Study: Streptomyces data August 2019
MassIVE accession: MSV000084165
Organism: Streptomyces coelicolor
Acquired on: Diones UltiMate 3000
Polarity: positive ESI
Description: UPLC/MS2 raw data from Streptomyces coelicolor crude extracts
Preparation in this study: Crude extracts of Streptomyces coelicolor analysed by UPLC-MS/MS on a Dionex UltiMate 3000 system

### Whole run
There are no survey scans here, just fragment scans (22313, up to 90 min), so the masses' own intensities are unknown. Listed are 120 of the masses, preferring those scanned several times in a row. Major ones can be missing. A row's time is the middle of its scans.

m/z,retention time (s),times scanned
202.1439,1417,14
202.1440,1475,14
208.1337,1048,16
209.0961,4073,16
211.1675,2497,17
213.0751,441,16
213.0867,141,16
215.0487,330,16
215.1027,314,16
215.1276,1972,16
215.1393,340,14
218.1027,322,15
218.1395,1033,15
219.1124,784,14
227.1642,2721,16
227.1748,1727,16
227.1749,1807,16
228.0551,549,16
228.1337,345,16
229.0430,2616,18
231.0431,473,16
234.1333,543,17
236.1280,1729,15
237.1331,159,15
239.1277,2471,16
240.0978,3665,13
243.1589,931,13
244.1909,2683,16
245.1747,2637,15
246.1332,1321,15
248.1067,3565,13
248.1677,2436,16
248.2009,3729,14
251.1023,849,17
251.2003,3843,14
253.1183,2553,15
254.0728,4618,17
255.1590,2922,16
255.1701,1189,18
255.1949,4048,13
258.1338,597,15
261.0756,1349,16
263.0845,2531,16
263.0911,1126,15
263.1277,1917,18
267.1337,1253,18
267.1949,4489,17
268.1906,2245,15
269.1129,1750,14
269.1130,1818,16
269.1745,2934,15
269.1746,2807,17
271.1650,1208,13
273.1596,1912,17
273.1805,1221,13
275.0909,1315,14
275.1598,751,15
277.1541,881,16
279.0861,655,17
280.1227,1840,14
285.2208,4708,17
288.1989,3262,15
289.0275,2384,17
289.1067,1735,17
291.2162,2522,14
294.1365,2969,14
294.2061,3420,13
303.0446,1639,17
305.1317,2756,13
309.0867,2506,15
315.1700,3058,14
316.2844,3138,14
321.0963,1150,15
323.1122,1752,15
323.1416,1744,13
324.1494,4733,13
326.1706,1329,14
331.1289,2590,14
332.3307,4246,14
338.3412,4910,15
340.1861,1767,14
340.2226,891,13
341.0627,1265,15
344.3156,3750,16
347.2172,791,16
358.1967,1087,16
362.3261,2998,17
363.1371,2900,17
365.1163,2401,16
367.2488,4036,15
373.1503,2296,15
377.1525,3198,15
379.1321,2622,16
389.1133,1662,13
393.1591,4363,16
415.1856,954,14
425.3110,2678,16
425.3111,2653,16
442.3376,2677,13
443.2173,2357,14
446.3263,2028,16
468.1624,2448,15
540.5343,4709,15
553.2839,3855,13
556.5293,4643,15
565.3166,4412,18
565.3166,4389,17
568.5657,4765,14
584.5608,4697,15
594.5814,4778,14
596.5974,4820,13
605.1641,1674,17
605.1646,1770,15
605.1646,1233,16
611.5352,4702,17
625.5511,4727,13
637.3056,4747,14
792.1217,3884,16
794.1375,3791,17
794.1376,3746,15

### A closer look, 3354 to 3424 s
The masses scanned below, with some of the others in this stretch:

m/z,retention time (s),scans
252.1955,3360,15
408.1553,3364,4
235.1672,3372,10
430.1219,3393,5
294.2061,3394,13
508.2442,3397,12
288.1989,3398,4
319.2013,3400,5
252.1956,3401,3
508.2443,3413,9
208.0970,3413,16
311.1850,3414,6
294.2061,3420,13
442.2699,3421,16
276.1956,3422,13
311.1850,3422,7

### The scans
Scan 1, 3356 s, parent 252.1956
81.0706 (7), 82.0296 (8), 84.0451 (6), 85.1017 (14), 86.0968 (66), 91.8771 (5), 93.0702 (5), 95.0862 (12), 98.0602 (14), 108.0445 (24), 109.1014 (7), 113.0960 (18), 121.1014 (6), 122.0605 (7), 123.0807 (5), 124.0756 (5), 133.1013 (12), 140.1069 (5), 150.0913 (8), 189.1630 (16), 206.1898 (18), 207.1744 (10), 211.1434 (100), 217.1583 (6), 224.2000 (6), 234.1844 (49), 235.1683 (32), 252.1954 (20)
The ion is C15H26NO2+.
Fragment ions:
m/z 252.1954 precursor
m/z 235.1683 C15H23O2+
m/z 234.1844 C15H24NO+
m/z 224.2000 C14H26NO+
m/z 217.1583 C15H21O+
m/z 207.1744 C14H23O+
m/z 206.1898 C14H24N+
m/z 189.1630 C14H21+
m/z 150.0913 C9H12NO+
m/z 140.1069 C8H14NO+
m/z 133.1013 C10H13+
m/z 124.0756 C7H10NO+
m/z 123.0807 C8H11O+
m/z 122.0605 C7H8NO+
m/z 121.1014 C9H13+
m/z 113.0960 C7H13O+
m/z 109.1014 C8H13+
m/z 108.0445 C6H6NO+
m/z 98.0602 C5H8NO+
m/z 95.0862 C7H11+
m/z 93.0702 C7H9+
m/z 86.0968 C5H12N+
m/z 85.1017 C6H13+
m/z 84.0451 C4H6NO+
m/z 82.0296 C4H4NO+
m/z 81.0706 C6H9+

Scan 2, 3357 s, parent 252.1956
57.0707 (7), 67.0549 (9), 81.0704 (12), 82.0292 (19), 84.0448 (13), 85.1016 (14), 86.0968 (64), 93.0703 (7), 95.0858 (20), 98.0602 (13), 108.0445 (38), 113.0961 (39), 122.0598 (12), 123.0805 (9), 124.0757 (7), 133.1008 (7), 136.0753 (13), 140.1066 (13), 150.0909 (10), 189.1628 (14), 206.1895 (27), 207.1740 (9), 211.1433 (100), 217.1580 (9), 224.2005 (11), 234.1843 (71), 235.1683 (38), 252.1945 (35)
The ion is C15H26NO2+. A better scan would help confirm this.
Fragment ions:
m/z 252.1945 precursor
m/z 235.1683 C15H23O2+
m/z 234.1843 C15H24NO+
m/z 224.2005 C14H26NO+
m/z 217.1580 C15H21O+
m/z 207.1740 C14H23O+
m/z 206.1895 C14H24N+
m/z 189.1628 C14H21+
m/z 150.0909 C9H12NO+
m/z 140.1066 C8H14NO+
m/z 136.0753 C8H10NO+
m/z 133.1008 C10H13+
m/z 124.0757 C7H10NO+
m/z 123.0805 C8H11O+
m/z 122.0598 C7H8NO+
m/z 113.0961 C7H13O+
m/z 108.0445 C6H6NO+
m/z 98.0602 C5H8NO+
m/z 95.0858 C7H11+
m/z 93.0703 C7H9+
m/z 86.0968 C5H12N+
m/z 85.1016 C6H13+
m/z 84.0448 C4H6NO+
m/z 82.0292 C4H4NO+
m/z 81.0704 C6H9+
m/z 67.0549 C5H7+
m/z 57.0707 C4H9+

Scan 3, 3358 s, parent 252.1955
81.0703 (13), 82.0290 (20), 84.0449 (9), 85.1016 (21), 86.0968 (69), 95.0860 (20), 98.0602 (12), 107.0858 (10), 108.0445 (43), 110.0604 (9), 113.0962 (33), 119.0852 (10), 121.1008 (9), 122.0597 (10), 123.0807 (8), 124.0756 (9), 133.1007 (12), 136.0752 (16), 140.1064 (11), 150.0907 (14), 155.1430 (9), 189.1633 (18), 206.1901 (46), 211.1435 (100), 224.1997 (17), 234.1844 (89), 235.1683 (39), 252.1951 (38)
The ion is C15H26NO2+.
Fragment ions:
m/z 252.1951 precursor
m/z 235.1683 C15H23O2+
m/z 234.1844 C15H24NO+
m/z 224.1997 C14H26NO+
m/z 206.1901 C14H24N+
m/z 189.1633 C14H21+
m/z 155.1430 C10H19O+
m/z 150.0907 C9H12NO+
m/z 140.1064 C8H14NO+
m/z 136.0752 C8H10NO+
m/z 133.1007 C10H13+
m/z 124.0756 C7H10NO+
m/z 123.0807 C8H11O+
m/z 122.0597 C7H8NO+
m/z 121.1008 C9H13+
m/z 119.0852 C9H11+
m/z 113.0962 C7H13O+
m/z 110.0604 C6H8NO+
m/z 108.0445 C6H6NO+
m/z 107.0858 C8H11+
m/z 98.0602 C5H8NO+
m/z 95.0860 C7H11+
m/z 86.0968 C5H12N+
m/z 85.1016 C6H13+
m/z 84.0449 C4H6NO+
m/z 82.0290 C4H4NO+
m/z 81.0703 C6H9+

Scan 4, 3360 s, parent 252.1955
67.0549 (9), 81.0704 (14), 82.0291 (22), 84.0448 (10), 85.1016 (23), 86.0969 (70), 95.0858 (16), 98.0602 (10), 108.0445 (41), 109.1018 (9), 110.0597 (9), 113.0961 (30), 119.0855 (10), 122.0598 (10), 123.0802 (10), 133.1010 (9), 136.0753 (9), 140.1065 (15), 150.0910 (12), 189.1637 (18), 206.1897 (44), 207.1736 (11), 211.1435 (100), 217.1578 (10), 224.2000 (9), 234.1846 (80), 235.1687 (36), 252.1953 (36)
The ion is C15H26NO2+.
Fragment ions:
m/z 252.1953 precursor
m/z 235.1687 C15H23O2+
m/z 234.1846 C15H24NO+
m/z 224.2000 C14H26NO+
m/z 217.1578 C15H21O+
m/z 207.1736 C14H23O+
m/z 206.1897 C14H24N+
m/z 189.1637 C14H21+
m/z 150.0910 C9H12NO+
m/z 140.1065 C8H14NO+
m/z 136.0753 C8H10NO+
m/z 133.1010 C10H13+
m/z 123.0802 C8H11O+
m/z 122.0598 C7H8NO+
m/z 119.0855 C9H11+
m/z 113.0961 C7H13O+
m/z 110.0597 C6H8NO+
m/z 109.1018 C8H13+
m/z 108.0445 C6H6NO+
m/z 98.0602 C5H8NO+
m/z 95.0858 C7H11+
m/z 86.0969 C5H12N+
m/z 85.1016 C6H13+
m/z 84.0448 C4H6NO+
m/z 82.0291 C4H4NO+
m/z 81.0704 C6H9+
m/z 67.0549 C5H7+

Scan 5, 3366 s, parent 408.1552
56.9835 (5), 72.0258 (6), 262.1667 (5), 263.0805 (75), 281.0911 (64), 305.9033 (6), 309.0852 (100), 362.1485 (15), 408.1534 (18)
C22H22N3O5+; most likely C22H21N3O5 as [M+H]+. No structure assigned.
Fragment ions:
m/z 408.1534 precursor
m/z 362.1485 C21H20N3O3+
m/z 309.0852 C17H13N2O4+
m/z 281.0911 C16H13N2O3+
m/z 263.0805 C16H11N2O2+
Candidates for C22H21N3O5 [M+H]+, with the chance of each:
CC(C)C(NC(=O)c1cc2c([nH]c3ccccc32)c(-c2ccc(CO)o2)n1)C(=O)O (in silico) (23%)
not listed (77%)

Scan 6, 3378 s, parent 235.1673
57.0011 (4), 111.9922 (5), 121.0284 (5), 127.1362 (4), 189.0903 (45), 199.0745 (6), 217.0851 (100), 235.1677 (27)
The ion is C13H24NaO2+. Another ion of the same compound would help confirm this. Some main peaks are unassigned, so the spectrum may be mixed.

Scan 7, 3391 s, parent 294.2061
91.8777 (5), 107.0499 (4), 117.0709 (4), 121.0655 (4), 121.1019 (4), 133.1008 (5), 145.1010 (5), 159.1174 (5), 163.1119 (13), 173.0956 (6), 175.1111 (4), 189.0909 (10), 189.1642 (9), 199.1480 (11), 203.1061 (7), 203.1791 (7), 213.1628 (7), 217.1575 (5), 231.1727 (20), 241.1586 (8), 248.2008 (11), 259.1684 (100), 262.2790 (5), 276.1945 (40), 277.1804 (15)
The ion is C17H28NO3+.
Fragment ions:
m/z 277.1804 C17H25O3+
m/z 276.1945 C17H26NO2+
m/z 259.1684 C17H23O2+
m/z 248.2008 C16H26NO+
m/z 241.1586 C17H21O+
m/z 231.1727 C16H23O+
m/z 217.1575 C15H21O+
m/z 213.1628 C16H21+
m/z 203.1791 C15H23+
m/z 199.1480 C15H19+
m/z 189.1642 C14H21+
m/z 175.1111 C12H15O+
m/z 163.1119 C11H15O+
m/z 159.1174 C12H15+
m/z 145.1010 C11H13+
m/z 133.1008 C10H13+
m/z 121.0655 C8H9O+

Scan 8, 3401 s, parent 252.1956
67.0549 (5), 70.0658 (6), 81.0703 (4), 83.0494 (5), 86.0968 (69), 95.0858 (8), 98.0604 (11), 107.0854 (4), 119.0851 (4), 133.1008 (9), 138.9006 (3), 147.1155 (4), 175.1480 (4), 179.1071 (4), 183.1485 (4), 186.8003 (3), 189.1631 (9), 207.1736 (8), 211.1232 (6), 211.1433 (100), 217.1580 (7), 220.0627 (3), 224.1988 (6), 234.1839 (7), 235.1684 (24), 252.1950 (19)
The ion is C15H26NO2+.
Fragment ions:
m/z 252.1950 precursor
m/z 235.1684 C15H23O2+
m/z 234.1839 C15H24NO+
m/z 224.1988 C14H26NO+
m/z 217.1580 C15H21O+
m/z 207.1736 C14H23O+
m/z 189.1631 C14H21+
m/z 147.1155 C11H15+
m/z 133.1008 C10H13+
m/z 119.0851 C9H11+
m/z 107.0854 C8H11+
m/z 98.0604 C5H8NO+
m/z 95.0858 C7H11+
m/z 86.0968 C5H12N+
m/z 83.0494 C5H7O+
m/z 81.0703 C6H9+
m/z 70.0658 C4H8N+
m/z 67.0549 C5H7+

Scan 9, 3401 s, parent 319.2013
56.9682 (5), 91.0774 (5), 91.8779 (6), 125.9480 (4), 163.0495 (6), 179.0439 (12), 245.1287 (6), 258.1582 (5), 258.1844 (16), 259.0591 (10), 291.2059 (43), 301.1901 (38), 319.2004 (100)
C18H27N2O3+; most likely C18H26N2O3 as [M+H]+. No structure assigned.
Fragment ions:
m/z 319.2004 precursor
m/z 301.1901 C18H25N2O2+
m/z 291.2059 C17H27N2O2+
m/z 258.1844 C17H24NO+
m/z 245.1287 C14H17N2O2+
m/z 179.0439 C8H7N2O3+
m/z 163.0495 C8H7N2O2+

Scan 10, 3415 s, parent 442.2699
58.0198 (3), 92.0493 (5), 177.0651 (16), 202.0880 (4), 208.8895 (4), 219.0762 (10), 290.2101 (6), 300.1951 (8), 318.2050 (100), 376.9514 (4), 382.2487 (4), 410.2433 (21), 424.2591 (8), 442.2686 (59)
The ion is C25H36N3O4+. A better scan would help confirm this.
Fragment ions:
m/z 442.2686 precursor
m/z 424.2591 C25H34N3O3+
m/z 410.2433 C24H32N3O3+
m/z 382.2487 C23H32N3O2+
m/z 318.2050 C19H28NO3+
m/z 300.1951 C19H26NO2+
m/z 290.2101 C18H28NO2+
m/z 219.0762 C11H11N2O3+
m/z 177.0651 C9H9N2O2+
m/z 92.0493 C6H6N+

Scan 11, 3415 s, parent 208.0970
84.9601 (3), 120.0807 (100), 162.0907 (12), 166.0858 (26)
[M+H]+ of C11H13NO3; best candidate, uncertain: N-acetylphenylalanine, CC(=O)NC(Cc1ccccc1)C(=O)O. Likely class: Carboxylic acids and derivatives.
Fragment ions:
m/z 166.0858 C9H12NO2+
m/z 162.0907 C10H12NO+
m/z 120.0807 C8H10N+
Candidates for C11H13NO3 [M+H]+, with the chance of each:
N-acetylphenylalanine, CC(=O)NC(Cc1ccccc1)C(=O)O (61%)
not listed (39%)

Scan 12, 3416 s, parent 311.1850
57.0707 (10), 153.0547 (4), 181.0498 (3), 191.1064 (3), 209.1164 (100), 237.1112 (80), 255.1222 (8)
C17H27O5+; most likely C17H26O5 as [M+H]+. No structure assigned.
Fragment ions:
m/z 255.1222 C13H19O5+
m/z 237.1112 C13H17O4+
m/z 209.1164 C12H17O3+
m/z 57.0707 C4H9+

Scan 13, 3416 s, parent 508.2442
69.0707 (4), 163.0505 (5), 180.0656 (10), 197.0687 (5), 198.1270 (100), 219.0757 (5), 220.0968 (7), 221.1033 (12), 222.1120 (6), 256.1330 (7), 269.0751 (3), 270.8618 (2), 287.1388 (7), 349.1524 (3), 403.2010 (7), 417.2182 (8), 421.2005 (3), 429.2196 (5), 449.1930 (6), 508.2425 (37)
C28H34N3O6+; most likely C28H33N3O6 as [M+H]+. No structure assigned.
Fragment ions:
m/z 508.2425 precursor
m/z 449.1930 C27H29O6+
m/z 417.2182 C26H29N2O3+
m/z 403.2010 C25H27N2O3+
m/z 287.1388 C16H19N2O3+
m/z 256.1330 C16H18NO2+
m/z 222.1120 C12H16NO3+
m/z 221.1033 C12H15NO3+•
m/z 220.0968 C12H14NO3+
m/z 219.0757 C11H11N2O3+
m/z 198.1270 C14H16N+
m/z 180.0656 C9H10NO3+
m/z 163.0505 C8H7N2O2+

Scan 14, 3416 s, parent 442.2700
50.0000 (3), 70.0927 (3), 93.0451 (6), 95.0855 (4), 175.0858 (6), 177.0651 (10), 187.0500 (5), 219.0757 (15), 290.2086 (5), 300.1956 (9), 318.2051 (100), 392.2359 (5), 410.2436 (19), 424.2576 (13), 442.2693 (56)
The ion is C25H36N3O4+. A better scan would help confirm this.
Fragment ions:
m/z 442.2693 precursor
m/z 424.2576 C25H34N3O3+
m/z 410.2436 C24H32N3O3+
m/z 318.2051 C19H28NO3+
m/z 300.1956 C19H26NO2+
m/z 290.2086 C13H28N3O4+
m/z 219.0757 C11H11N2O3+
m/z 187.0500 C10H7N2O2+
m/z 177.0651 C9H9N2O2+
m/z 175.0858 C10H11N2O+
m/z 95.0855 C7H11+
m/z 93.0451 C5H5N2+

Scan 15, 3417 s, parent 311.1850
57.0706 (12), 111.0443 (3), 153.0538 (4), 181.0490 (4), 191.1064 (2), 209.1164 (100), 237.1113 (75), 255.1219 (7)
C17H27O5+; most likely C17H26O5 as [M+H]+. No structure assigned.
Fragment ions:
m/z 255.1219 C13H19O5+
m/z 237.1113 C13H17O4+
m/z 209.1164 C12H17O3+
m/z 153.0538 C8H9O3+
m/z 57.0706 C4H9+

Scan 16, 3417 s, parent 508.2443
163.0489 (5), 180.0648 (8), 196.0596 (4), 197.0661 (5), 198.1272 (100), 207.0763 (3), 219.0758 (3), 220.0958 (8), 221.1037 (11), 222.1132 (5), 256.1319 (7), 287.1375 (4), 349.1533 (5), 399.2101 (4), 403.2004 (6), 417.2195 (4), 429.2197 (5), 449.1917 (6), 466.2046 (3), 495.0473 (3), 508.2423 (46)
C28H34N3O6+; most likely C28H33N3O6 as [M+H]+. No structure assigned.
Fragment ions:
m/z 508.2423 precursor
m/z 449.1917 C27H29O6+
m/z 403.2004 C25H27N2O3+
m/z 349.1533 C21H21N2O3+
m/z 287.1375 C16H19N2O3+
m/z 256.1319 C16H18NO2+
m/z 222.1132 C12H16NO3+
m/z 221.1037 C12H15NO3+•
m/z 220.0958 C12H14NO3+
m/z 198.1272 C14H16N+
m/z 180.0648 C9H10NO3+
m/z 163.0489 C8H7N2O2+

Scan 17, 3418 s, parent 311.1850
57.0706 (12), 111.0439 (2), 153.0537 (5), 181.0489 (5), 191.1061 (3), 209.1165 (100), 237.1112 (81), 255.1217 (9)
C17H27O5+; most likely C17H26O5 as [M+H]+. No structure assigned.
Fragment ions:
m/z 255.1217 C13H19O5+
m/z 237.1112 C13H17O4+
m/z 209.1165 C12H17O3+
m/z 181.0489 C9H9O4+
m/z 153.0537 C8H9O3+
m/z 57.0706 C4H9+

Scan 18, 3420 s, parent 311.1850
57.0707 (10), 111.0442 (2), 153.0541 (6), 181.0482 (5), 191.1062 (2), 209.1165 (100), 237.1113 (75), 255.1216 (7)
C17H27O5+; most likely C17H26O5 as [M+H]+. No structure assigned.
Fragment ions:
m/z 255.1216 C13H19O5+
m/z 237.1113 C13H17O4+
m/z 209.1165 C12H17O3+
m/z 181.0482 C9H9O4+
m/z 153.0541 C8H9O3+
m/z 57.0707 C4H9+

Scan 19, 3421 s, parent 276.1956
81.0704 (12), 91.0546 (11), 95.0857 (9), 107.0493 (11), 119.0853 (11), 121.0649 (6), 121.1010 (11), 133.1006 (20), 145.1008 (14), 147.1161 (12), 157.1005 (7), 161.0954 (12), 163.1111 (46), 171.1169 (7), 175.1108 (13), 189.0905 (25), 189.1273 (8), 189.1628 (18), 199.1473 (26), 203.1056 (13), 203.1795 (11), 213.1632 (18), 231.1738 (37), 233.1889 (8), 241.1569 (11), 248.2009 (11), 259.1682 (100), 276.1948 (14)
Best ion formula, uncertain: C17H26NO2+.
Fragment ions:
m/z 276.1948 precursor
m/z 259.1682 C17H23O2+
m/z 248.2009 C16H26NO+
m/z 241.1569 C17H21O+
m/z 233.1889 C16H25O+
m/z 231.1738 C16H23O+
m/z 213.1632 C16H21+
m/z 203.1795 C15H23+
m/z 203.1056 C13H15O2+
m/z 199.1473 C15H19+
m/z 189.1628 C14H21+
m/z 189.1273 C13H17O+
m/z 189.0905 C12H13O2+
m/z 175.1108 C12H15O+
m/z 171.1169 C13H15+
m/z 163.1111 C11H15O+
m/z 161.0954 C11H13O+
m/z 157.1005 C12H13+
m/z 147.1161 C11H15+
m/z 145.1008 C11H13+
m/z 133.1006 C10H13+
m/z 121.1010 C9H13+
m/z 121.0649 C8H9O+
m/z 119.0853 C9H11+
m/z 107.0493 C7H7O+
m/z 95.0857 C7H11+
m/z 91.0546 C7H7+
m/z 81.0704 C6H9+

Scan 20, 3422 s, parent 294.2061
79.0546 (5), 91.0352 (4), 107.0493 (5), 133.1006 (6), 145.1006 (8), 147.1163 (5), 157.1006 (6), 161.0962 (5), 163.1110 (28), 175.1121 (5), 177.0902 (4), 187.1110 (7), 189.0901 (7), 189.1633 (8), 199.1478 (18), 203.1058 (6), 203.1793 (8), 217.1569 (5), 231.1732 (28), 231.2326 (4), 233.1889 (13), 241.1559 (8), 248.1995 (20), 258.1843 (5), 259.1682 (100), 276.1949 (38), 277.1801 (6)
The ion is C17H28NO3+.
Fragment ions:
m/z 277.1801 C17H25O3+
m/z 276.1949 C17H26NO2+
m/z 259.1682 C17H23O2+
m/z 258.1843 C17H24NO+
m/z 248.1995 C16H26NO+
m/z 233.1889 C16H25O+
m/z 231.1732 C16H23O+
m/z 217.1569 C15H21O+
m/z 203.1793 C15H23+
m/z 199.1478 C15H19+
m/z 189.1633 C14H21+
m/z 177.0902 C11H13O2+
m/z 175.1121 C12H15O+
m/z 163.1110 C11H15O+
m/z 161.0962 C11H13O+
m/z 157.1006 C12H13+
m/z 147.1163 C11H15+
m/z 145.1006 C11H13+
m/z 133.1006 C10H13+
m/z 107.0493 C7H7O+
m/z 79.0546 C6H7+

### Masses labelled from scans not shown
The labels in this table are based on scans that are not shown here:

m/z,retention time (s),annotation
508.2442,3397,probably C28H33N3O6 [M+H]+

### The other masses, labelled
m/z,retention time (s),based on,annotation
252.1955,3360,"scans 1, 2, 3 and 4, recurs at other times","C15H26NO2+ (perhaps background, or a peak's tail)"
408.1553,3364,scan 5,probably C22H21N3O5 [M+H]+
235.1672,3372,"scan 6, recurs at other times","probably C13H24NaO2+ (the spectrum may be mixed) (perhaps background, or a peak's tail)"
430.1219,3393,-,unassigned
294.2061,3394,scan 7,C17H28NO3+
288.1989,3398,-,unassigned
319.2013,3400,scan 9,probably C18H26N2O3 [M+H]+
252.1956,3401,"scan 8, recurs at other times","C15H26NO2+ (perhaps background, or a peak's tail)"
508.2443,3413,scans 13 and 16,probably C28H33N3O6 [M+H]+
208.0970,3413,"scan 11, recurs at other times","tentatively N-acetylphenylalanine, C11H13NO3 [M+H]+ (perhaps background, or a peak's tail)"
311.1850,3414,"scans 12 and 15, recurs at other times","probably C17H26O5 [M+H]+ (perhaps background, or a peak's tail)"
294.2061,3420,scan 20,C17H28NO3+
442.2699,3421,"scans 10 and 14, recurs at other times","probably C25H36N3O4+ (perhaps background, or a peak's tail)"
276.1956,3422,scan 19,tentatively C17H26NO2+
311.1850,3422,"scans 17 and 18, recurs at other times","probably C17H26O5 [M+H]+ (perhaps background, or a peak's tail)"